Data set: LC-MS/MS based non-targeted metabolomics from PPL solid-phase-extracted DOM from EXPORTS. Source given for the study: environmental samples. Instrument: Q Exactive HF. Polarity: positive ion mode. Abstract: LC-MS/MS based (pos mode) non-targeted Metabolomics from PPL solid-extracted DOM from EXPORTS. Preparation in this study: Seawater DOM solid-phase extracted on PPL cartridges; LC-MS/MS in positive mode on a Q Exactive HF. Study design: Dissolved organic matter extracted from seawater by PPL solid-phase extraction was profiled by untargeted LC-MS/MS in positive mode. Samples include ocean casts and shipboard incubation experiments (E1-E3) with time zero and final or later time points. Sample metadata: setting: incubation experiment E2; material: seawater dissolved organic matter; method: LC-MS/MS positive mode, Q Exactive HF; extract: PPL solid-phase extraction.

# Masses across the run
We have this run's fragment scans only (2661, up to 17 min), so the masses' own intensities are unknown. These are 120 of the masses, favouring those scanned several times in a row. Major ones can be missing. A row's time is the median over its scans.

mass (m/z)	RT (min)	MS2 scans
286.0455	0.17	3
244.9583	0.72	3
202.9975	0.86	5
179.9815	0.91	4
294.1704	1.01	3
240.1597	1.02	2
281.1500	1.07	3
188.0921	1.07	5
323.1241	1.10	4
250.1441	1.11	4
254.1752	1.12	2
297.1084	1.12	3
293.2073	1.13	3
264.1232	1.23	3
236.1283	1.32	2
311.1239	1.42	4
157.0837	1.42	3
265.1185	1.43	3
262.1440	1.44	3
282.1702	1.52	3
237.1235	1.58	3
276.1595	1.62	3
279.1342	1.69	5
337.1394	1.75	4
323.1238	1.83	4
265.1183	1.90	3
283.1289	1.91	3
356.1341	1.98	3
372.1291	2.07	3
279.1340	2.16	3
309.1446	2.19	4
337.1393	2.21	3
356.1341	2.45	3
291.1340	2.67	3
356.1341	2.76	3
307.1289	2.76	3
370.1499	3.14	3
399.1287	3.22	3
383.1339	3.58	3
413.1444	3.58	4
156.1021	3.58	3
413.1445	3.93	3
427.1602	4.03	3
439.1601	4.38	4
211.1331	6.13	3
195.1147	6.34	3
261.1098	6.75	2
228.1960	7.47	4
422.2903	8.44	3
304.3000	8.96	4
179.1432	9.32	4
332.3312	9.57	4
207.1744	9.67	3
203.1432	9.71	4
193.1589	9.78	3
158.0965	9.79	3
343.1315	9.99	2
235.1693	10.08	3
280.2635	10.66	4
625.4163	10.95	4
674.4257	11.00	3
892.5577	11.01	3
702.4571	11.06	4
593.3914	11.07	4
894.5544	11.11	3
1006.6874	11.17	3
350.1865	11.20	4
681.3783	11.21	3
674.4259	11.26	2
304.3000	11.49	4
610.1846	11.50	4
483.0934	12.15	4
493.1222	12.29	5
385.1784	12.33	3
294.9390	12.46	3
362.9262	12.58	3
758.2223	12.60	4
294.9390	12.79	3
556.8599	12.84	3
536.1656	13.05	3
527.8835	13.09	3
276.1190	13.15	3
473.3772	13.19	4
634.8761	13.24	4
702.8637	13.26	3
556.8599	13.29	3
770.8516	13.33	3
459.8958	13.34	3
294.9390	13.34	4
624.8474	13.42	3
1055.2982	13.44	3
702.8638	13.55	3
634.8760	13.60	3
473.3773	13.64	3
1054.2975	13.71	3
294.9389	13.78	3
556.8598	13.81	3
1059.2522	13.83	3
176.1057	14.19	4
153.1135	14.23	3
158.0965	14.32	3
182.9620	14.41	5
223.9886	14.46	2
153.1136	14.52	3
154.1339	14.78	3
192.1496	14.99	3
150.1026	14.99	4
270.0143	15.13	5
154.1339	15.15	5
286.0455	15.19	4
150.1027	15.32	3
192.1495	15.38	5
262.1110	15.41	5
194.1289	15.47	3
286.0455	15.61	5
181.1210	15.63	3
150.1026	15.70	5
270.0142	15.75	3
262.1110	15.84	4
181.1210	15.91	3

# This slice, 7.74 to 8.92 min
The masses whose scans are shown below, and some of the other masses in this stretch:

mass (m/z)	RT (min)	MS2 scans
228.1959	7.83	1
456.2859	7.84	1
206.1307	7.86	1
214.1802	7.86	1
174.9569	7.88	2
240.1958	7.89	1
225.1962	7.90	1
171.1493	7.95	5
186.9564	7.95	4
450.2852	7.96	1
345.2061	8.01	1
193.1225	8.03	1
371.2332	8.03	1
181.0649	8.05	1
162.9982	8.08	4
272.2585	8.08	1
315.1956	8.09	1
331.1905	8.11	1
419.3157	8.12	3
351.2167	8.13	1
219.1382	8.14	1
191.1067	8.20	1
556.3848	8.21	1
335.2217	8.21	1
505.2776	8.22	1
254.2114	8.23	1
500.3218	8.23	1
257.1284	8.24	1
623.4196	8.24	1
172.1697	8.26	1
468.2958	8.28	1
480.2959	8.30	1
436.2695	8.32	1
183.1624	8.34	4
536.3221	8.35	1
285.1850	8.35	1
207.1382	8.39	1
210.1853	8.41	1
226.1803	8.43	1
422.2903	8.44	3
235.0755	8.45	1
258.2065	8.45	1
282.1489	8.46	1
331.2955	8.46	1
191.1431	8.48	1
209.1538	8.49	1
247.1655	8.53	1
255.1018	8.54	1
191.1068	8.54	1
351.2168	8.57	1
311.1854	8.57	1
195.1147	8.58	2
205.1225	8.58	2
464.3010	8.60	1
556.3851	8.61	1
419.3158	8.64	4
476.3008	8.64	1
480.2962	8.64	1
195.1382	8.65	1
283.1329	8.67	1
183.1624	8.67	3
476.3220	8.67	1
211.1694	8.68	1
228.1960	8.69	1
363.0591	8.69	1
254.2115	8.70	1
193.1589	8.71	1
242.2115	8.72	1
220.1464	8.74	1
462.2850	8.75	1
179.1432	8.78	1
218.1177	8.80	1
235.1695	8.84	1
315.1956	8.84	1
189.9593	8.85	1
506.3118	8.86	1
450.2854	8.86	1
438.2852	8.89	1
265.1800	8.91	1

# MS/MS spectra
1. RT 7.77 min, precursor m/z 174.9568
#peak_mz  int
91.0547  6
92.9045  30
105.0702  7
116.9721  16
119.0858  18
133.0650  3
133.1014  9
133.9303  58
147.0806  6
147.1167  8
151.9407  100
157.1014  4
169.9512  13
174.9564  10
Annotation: Reads as inorganic or metal-containing ion.

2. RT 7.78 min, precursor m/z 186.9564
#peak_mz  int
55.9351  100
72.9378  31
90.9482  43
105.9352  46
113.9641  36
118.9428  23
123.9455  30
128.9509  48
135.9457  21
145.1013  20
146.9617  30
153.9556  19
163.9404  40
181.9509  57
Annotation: Reads as inorganic or metal-containing ion.

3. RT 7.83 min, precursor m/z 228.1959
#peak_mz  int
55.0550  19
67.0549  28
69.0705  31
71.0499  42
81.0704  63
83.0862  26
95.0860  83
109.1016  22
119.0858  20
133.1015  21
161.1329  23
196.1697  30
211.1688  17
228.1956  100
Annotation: Ion C13H26NO2+, likely [M+H]+ of C13H25NO2; structure open.
Structure candidates for C13H25NO2 [M+H]+, most likely first:
methyl 12-aminododec-9-enoate, COC(=O)CCCCCCCC=CCCN 11%
13-aminotridec-8-enoic acid, NCCCCC=CCCCCCCC(=O)O 4%
other 85%
Peak assignments:
55.0550: C4H7+
67.0549: C5H7+
69.0705: C5H9+
71.0499: C4H7O+
81.0704: C6H9+
83.0862: C6H11+
95.0860: C7H11+
109.1016: C8H13+
119.0858: C9H11+
133.1015: C10H13+
161.1329: C12H17+
196.1697: C12H22NO+ (CH4O lost)
228.1956: C13H26NO2+ precursor

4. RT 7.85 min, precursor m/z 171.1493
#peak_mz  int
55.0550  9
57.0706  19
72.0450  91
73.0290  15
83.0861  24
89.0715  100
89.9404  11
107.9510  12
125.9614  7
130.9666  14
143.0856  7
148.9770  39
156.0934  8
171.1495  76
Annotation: Ion C9H19N2O+, likely [M+H]+ of C9H18N2O; structure open.
Structure candidates for C9H18N2O [M+H]+, most likely first:
3-Cyclohexyl-1,1-dimethylurea, CN(C)C(=O)NC1CCCCC1 49%
other 51%
Peak assignments:
55.0550: C4H7+
57.0706: C4H9+
72.0450: C3H6NO+ (C6H13N lost)
83.0861: C6H11+ (C3H8N2O lost)
89.0715: C3H9N2O+ (C6H10 lost)
171.1495: C9H19N2O+ precursor

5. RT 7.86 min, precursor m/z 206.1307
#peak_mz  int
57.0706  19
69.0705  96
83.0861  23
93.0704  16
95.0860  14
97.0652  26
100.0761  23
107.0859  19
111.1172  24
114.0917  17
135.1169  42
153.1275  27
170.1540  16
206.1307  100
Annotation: Losses from the precursor: HCl to 170.1540. Low-mass fragments fit 153.1275 C10H17O+, 135.1169 C10H15+, 114.0917 C6H12NO+, 111.1172 C8H15+, 107.0859 C8H11+, 100.0761 C5H10NO+, 97.0652 C6H9O+, 95.0860 C7H11+, 93.0704 C7H9+, 83.0861 C6H11+, 69.0705 C5H9+, 57.0706 C4H9+.

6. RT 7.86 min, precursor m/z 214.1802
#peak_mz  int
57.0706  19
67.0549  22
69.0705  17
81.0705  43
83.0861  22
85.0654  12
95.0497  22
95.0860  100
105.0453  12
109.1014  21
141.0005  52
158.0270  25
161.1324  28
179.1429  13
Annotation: Ion C12H24NO2+, likely [M+NH4]+ of C12H20O2; structure open.
Peak assignments:
57.0706: C4H9+
67.0549: C5H7+
69.0705: C5H9+
81.0705: C6H9+
83.0861: C6H11+
85.0654: C5H9O+
95.0497: C6H7O+
95.0860: C7H11+
109.1014: C8H13+
161.1324: C12H17+ (2 H2O + NH3 lost)
179.1429: C12H19O+ (H2O + NH3 lost)

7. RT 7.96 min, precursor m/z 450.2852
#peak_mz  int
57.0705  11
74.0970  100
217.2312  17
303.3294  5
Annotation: Tentative composition C25H40NO6+. A better scan would help confirm this.
Peak assignments:
57.0705: C4H9+
74.0970: C4H12N+

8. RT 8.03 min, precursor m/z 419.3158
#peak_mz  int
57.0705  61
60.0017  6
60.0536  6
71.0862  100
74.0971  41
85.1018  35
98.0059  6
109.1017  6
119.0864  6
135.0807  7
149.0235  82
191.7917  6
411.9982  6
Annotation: Ion C26H43O4+, likely [M+H]+ of C26H42O4; structure open. Likely class: Benzene and substituted derivatives.
Peak assignments:
57.0705: C4H9+
71.0862: C5H11+
85.1018: C6H13+
109.1017: C8H13+
119.0864: C9H11+
135.0807: C9H11O+
149.0235: C8H5O3+

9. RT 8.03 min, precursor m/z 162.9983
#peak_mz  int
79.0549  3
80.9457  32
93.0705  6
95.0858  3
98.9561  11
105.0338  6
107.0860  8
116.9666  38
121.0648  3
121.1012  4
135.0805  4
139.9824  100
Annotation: Reads as inorganic or metal-containing ion. A better scan would help confirm this.

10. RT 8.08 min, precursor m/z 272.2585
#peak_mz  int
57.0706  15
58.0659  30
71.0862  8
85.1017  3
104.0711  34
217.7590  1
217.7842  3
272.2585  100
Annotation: [M+H]+ of C16H33NO2; probably 2-(Dodecyldimethylammonio)acetate, CCCCCCCCCCCC[N+](C)(C)CC(=O)[O-] or a near isomer. Likely class: Carboxylic acids and derivatives.
Peak assignments:
57.0706: C4H9+
58.0659: C3H8N+
71.0862: C5H11+
85.1017: C6H13+
104.0711: C4H10NO2+
272.2585: C16H34NO2+ precursor

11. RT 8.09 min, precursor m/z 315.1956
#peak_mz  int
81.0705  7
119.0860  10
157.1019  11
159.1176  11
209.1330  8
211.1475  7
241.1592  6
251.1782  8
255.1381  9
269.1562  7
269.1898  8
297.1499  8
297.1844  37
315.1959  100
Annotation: The ion is C20H27O3+.
Peak assignments:
81.0705: C6H9+
119.0860: C9H11+
157.1019: C12H13+
159.1176: C12H15+
209.1330: C16H17+
241.1592: C17H21O+ (C3H6O2 lost)
255.1381: C17H19O2+ (C3H8O lost)
315.1959: C20H27O3+ precursor

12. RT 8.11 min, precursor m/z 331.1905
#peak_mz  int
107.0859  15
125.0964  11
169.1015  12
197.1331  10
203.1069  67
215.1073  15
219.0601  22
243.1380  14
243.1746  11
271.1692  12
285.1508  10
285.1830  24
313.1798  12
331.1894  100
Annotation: Losses from the precursor: H2O to 313.1798, C2H4O2 to 271.1692. Low-mass fragments fit 169.1015 C13H13+, 125.0964 C8H13O+, 107.0859 C8H11+.

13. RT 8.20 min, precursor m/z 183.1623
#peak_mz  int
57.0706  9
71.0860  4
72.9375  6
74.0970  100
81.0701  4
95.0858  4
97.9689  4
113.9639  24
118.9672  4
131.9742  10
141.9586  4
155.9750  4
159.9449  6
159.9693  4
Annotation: Low-mass fragments fit 74.0970 C4H12N+.

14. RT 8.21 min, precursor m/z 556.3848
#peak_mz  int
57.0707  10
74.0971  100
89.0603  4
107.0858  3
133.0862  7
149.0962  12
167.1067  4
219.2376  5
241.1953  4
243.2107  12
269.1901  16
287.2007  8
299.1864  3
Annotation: Formula candidates: C30H54NO8+ 0.72. Assuming C30H54NO8+: peaks explained: 287.2007 C19H27O2+, 269.1901 C19H25O+, 243.2107 C18H27+, 241.1953 C18H25+, 167.1067 C10H15O2+, 149.0962 C10H13O+, 74.0971 C4H12N+, 57.0707 C4H9+.

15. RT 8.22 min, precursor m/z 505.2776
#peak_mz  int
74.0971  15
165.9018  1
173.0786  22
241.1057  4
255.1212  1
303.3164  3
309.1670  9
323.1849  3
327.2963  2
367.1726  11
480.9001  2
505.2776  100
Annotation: Tentative composition C26H42NaO8+.

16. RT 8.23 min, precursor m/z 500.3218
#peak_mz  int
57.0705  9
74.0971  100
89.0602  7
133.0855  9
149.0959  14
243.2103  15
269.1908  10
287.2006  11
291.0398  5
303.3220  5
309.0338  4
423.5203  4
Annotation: Low-mass fragments fit 89.0602 C4H9O2+, 74.0971 C4H12N+, 57.0705 C4H9+.

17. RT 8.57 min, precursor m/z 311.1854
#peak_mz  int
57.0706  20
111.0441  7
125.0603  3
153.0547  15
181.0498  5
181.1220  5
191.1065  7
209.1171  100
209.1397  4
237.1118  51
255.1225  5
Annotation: Ion C17H27O5+, likely [M+H]+ of C17H26O5; structure open.
Peak assignments:
57.0706: C4H9+
111.0441: C6H7O2+
153.0547: C8H9O3+
181.0498: C9H9O4+
181.1220: C11H17O2+
191.1065: C12H15O2+
209.1171: C12H17O3+

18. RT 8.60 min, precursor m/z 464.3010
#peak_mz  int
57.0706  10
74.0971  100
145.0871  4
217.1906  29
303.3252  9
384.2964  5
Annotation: Tentative composition C26H42NO6+. A better scan would help confirm this.
Peak assignments:
57.0706: C4H9+
145.0871: C7H13O3+

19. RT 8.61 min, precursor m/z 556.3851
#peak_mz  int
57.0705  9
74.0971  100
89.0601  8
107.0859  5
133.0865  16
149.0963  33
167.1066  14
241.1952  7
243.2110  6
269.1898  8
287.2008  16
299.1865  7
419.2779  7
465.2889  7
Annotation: Low-mass fragments fit 149.0963 C10H13O+, 133.0865 C6H13O3+, 107.0859 C8H11+, 89.0601 C4H9O2+, 74.0971 C4H12N+, 57.0705 C4H9+. Possible markers: 133.0865 (polyethylene glycol unit).

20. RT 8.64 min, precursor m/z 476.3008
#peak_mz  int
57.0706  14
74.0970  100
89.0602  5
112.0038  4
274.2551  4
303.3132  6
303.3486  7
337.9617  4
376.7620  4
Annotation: Tentative composition C27H42NO6+. A better scan would help confirm this.
Peak assignments:
57.0706: C4H9+

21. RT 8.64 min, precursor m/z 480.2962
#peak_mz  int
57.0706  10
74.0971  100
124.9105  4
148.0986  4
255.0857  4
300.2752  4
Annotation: Low-mass fragments fit 74.0971 C4H12N+, 57.0706 C4H9+. Formula candidates: C26H42NO7+ 0.40.

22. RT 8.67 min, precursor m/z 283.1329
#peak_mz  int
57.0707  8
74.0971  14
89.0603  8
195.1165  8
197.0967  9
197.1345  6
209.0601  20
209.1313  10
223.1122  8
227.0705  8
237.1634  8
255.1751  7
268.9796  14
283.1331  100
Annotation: The ion is C18H19O3+. A better scan would help confirm this.

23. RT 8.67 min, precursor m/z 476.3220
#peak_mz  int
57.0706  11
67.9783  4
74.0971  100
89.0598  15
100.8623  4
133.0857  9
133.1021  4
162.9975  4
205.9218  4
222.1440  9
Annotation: Formula candidates: C24H46NO8+ 0.57. Assuming C24H46NO8+: assigned ions: 133.1021 C10H13+, 133.0857 C6H13O3+, 89.0598 C4H9O2+, 57.0706 C4H9+.

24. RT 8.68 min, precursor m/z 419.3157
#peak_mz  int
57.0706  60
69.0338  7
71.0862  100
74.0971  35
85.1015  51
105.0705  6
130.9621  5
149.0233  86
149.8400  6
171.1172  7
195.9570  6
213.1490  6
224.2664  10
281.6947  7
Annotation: Ion C26H43O4+, likely [M+H]+ of C26H42O4; structure open. Likely class: Benzene and substituted derivatives.
Peak assignments:
57.0706: C4H9+
69.0338: C4H5O+
71.0862: C5H11+
85.1015: C6H13+
105.0705: C8H9+
149.0233: C8H5O3+
171.1172: C13H15+
213.1490: C12H21O3+

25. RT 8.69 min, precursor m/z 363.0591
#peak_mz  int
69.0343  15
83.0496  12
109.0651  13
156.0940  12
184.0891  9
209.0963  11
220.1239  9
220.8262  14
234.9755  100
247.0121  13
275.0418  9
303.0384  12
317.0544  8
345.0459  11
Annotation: Ion C18H20BrO3+, likely [M+H]+ of C18H19BrO3; structure open.
Peak assignments:
69.0343: C4H5O+
83.0496: C5H7O+
109.0651: C7H9O+
156.0940: C12H12+•
209.0963: C15H13O+
234.9755: C11H8BrO+
247.0121: C13H12Br+
303.0384: C16H16BrO+ (C2H4O2 lost)
317.0544: C17H18BrO+ (CH2O2 lost)

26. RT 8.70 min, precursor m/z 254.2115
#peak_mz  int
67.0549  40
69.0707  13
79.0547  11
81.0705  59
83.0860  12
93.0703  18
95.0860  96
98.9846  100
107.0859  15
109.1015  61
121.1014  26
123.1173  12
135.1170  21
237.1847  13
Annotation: The ion is C15H28NO2+.
Peak assignments:
67.0549: C5H7+
69.0707: C5H9+
79.0547: C6H7+
81.0705: C6H9+
83.0860: C6H11+
93.0703: C7H9+
95.0860: C7H11+
107.0859: C8H11+
109.1015: C8H13+
121.1014: C9H13+
123.1173: C9H15+
135.1170: C10H15+

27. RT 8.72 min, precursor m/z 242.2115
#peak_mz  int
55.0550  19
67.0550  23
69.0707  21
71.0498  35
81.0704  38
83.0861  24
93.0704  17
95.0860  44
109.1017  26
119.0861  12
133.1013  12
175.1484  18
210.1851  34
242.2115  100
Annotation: Tentatively methyl (Z)-13-aminotridec-8-enoate, COC(=O)CCCCCCC=CCCCCN or a related isomer (C14H27NO2, [M+H]+).
Peak assignments:
55.0550: C4H7+
67.0550: C5H7+
69.0707: C5H9+
71.0498: C4H7O+
81.0704: C6H9+
83.0861: C6H11+
93.0704: C7H9+
95.0860: C7H11+
109.1017: C8H13+
119.0861: C9H11+
133.1013: C10H13+
175.1484: C13H19+
210.1851: C13H24NO+ (CH4O lost)
242.2115: C14H28NO2+ precursor

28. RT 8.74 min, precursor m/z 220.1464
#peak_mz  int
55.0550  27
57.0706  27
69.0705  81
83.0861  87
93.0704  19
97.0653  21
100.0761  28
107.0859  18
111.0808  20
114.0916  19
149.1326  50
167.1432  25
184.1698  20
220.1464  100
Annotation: Tentatively 11-chloroundecanamide, NC(=O)CCCCCCCCCCCl or a related isomer (C11H22ClNO, [M+H]+). A better scan would help confirm this.
Peak assignments:
55.0550: C4H7+
57.0706: C4H9+
69.0705: C5H9+
83.0861: C6H11+
93.0704: C7H9+
97.0653: C6H9O+
100.0761: C5H10NO+
107.0859: C8H11+
111.0808: C7H11O+
114.0916: C6H12NO+
184.1698: C11H22NO+ (HCl lost)
220.1464: C11H23ClNO+ precursor

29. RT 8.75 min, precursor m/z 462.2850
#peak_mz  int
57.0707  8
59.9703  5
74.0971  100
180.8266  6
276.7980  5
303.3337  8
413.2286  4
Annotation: Low-mass fragments fit 74.0971 C4H12N+. Formula candidates: C26H40NO6+ 0.19.

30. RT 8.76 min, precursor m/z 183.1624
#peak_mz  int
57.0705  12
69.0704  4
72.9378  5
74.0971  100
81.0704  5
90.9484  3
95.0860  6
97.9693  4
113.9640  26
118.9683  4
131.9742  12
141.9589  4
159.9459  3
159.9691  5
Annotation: Low-mass fragments fit 74.0971 C4H12N+.

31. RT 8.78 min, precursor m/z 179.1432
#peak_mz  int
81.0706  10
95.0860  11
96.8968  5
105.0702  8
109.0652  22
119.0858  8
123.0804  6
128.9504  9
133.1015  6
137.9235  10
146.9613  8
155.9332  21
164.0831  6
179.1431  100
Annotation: Ion C12H19O+, likely [M+H]+ of C12H18O; structure open.
Peak assignments:
81.0706: C6H9+ (C6H10O lost)
95.0860: C7H11+ (C5H8O lost)
105.0702: C8H9+ (C4H10O lost)
109.0652: C7H9O+ (C5H10 lost)
119.0858: C9H11+ (C3H8O lost)
123.0804: C8H11O+ (C4H8 lost)
133.1015: C10H13+ (C2H6O lost)
179.1431: C12H19O+ precursor

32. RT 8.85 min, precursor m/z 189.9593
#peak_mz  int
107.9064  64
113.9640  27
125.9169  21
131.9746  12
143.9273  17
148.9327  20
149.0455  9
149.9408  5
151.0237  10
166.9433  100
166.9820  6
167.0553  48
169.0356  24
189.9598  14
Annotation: Reads as inorganic or metal-containing ion.

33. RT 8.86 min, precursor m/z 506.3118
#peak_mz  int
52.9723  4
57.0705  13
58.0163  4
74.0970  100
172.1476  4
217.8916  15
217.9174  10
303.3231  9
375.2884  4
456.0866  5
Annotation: Low-mass fragments fit 74.0970 C4H12N+, 57.0705 C4H9+.

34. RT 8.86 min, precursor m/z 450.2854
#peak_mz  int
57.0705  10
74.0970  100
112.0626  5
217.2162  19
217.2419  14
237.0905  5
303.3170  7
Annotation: Tentative composition C25H40NO6+. A better scan would help confirm this.
Peak assignments:
57.0705: C4H9+
74.0970: C4H12N+
217.2162: C13H29O2+

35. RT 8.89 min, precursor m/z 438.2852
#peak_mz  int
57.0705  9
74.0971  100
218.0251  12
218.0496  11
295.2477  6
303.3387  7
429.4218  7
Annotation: Low-mass fragments fit 74.0971 C4H12N+, 57.0705 C4H9+. Formula candidates: C24H40NO6+ 0.55.

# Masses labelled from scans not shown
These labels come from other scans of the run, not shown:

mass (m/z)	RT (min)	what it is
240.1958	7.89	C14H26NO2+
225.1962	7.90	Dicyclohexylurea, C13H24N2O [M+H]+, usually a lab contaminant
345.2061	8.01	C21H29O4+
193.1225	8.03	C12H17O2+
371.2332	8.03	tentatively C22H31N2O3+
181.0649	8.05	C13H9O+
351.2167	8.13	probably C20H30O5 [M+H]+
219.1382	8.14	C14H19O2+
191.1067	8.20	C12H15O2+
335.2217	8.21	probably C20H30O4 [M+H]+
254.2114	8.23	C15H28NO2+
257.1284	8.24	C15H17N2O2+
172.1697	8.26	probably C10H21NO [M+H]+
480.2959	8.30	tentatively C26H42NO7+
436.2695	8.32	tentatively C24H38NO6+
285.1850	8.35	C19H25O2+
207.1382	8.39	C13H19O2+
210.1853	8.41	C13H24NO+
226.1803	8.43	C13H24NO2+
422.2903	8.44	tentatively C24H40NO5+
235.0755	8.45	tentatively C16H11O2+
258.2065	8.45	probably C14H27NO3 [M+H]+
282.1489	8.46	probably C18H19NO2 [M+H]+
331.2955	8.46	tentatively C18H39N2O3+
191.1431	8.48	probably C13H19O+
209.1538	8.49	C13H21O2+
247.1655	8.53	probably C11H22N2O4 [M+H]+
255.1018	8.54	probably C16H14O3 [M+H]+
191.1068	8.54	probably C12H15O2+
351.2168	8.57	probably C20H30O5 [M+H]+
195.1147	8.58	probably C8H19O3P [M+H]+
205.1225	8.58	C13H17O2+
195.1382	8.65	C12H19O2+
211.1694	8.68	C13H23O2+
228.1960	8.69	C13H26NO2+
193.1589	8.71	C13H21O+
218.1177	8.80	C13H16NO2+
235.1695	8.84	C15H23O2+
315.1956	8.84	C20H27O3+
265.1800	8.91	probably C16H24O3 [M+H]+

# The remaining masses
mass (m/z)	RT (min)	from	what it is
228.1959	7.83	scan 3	probably C13H25NO2 [M+H]+
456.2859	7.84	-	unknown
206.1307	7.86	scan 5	unknown
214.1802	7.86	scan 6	probably C12H20O2 [M+NH4]+
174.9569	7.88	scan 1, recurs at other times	probably an inorganic or metal-containing ion (perhaps background, or a peak's tail)
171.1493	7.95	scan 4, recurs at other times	probably C9H18N2O [M+H]+ (perhaps background, or a peak's tail)
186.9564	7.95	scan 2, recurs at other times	probably an inorganic or metal-containing ion (perhaps background, or a peak's tail)
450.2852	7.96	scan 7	tentatively C25H40NO6+
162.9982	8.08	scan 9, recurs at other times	probably an inorganic or metal-containing ion (perhaps background, or a peak's tail)
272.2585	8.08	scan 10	likely 2-(Dodecyldimethylammonio)acetate or an isomer, C16H33NO2 [M+H]+, usually a lab contaminant
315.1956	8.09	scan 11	C20H27O3+
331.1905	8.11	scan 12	unknown
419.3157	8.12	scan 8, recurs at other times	probably C26H42O4 [M+H]+ (perhaps background, or a peak's tail)
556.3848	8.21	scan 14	unknown
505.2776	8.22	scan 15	tentatively C26H42NaO8+
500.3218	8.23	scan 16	unknown
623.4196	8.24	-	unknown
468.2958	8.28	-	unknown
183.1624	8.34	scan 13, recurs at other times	unknown (perhaps background, or a peak's tail)
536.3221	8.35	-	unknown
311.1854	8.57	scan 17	probably C17H26O5 [M+H]+
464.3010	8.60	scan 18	tentatively C26H42NO6+
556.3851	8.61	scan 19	unknown
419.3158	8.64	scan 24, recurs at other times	probably C26H42O4 [M+H]+ (perhaps background, or a peak's tail)
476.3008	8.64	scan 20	tentatively C27H42NO6+
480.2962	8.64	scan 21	unknown
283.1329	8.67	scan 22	probably C18H19O3+
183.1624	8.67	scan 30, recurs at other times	unknown (perhaps background, or a peak's tail)
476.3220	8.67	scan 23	unknown
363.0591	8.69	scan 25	probably C18H19BrO3 [M+H]+
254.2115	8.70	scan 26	C15H28NO2+
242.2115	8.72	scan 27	tentatively methyl (Z)-13-aminotridec-8-enoate or an isomer, C14H27NO2 [M+H]+
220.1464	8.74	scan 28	tentatively 11-chloroundecanamide or an isomer, C11H22ClNO [M+H]+, usually a lab contaminant
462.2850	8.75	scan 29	unknown
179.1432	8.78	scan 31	probably C12H18O [M+H]+
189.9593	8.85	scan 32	probably an inorganic or metal-containing ion
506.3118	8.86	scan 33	unknown
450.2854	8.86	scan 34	tentatively C25H40NO6+
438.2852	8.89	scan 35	unknown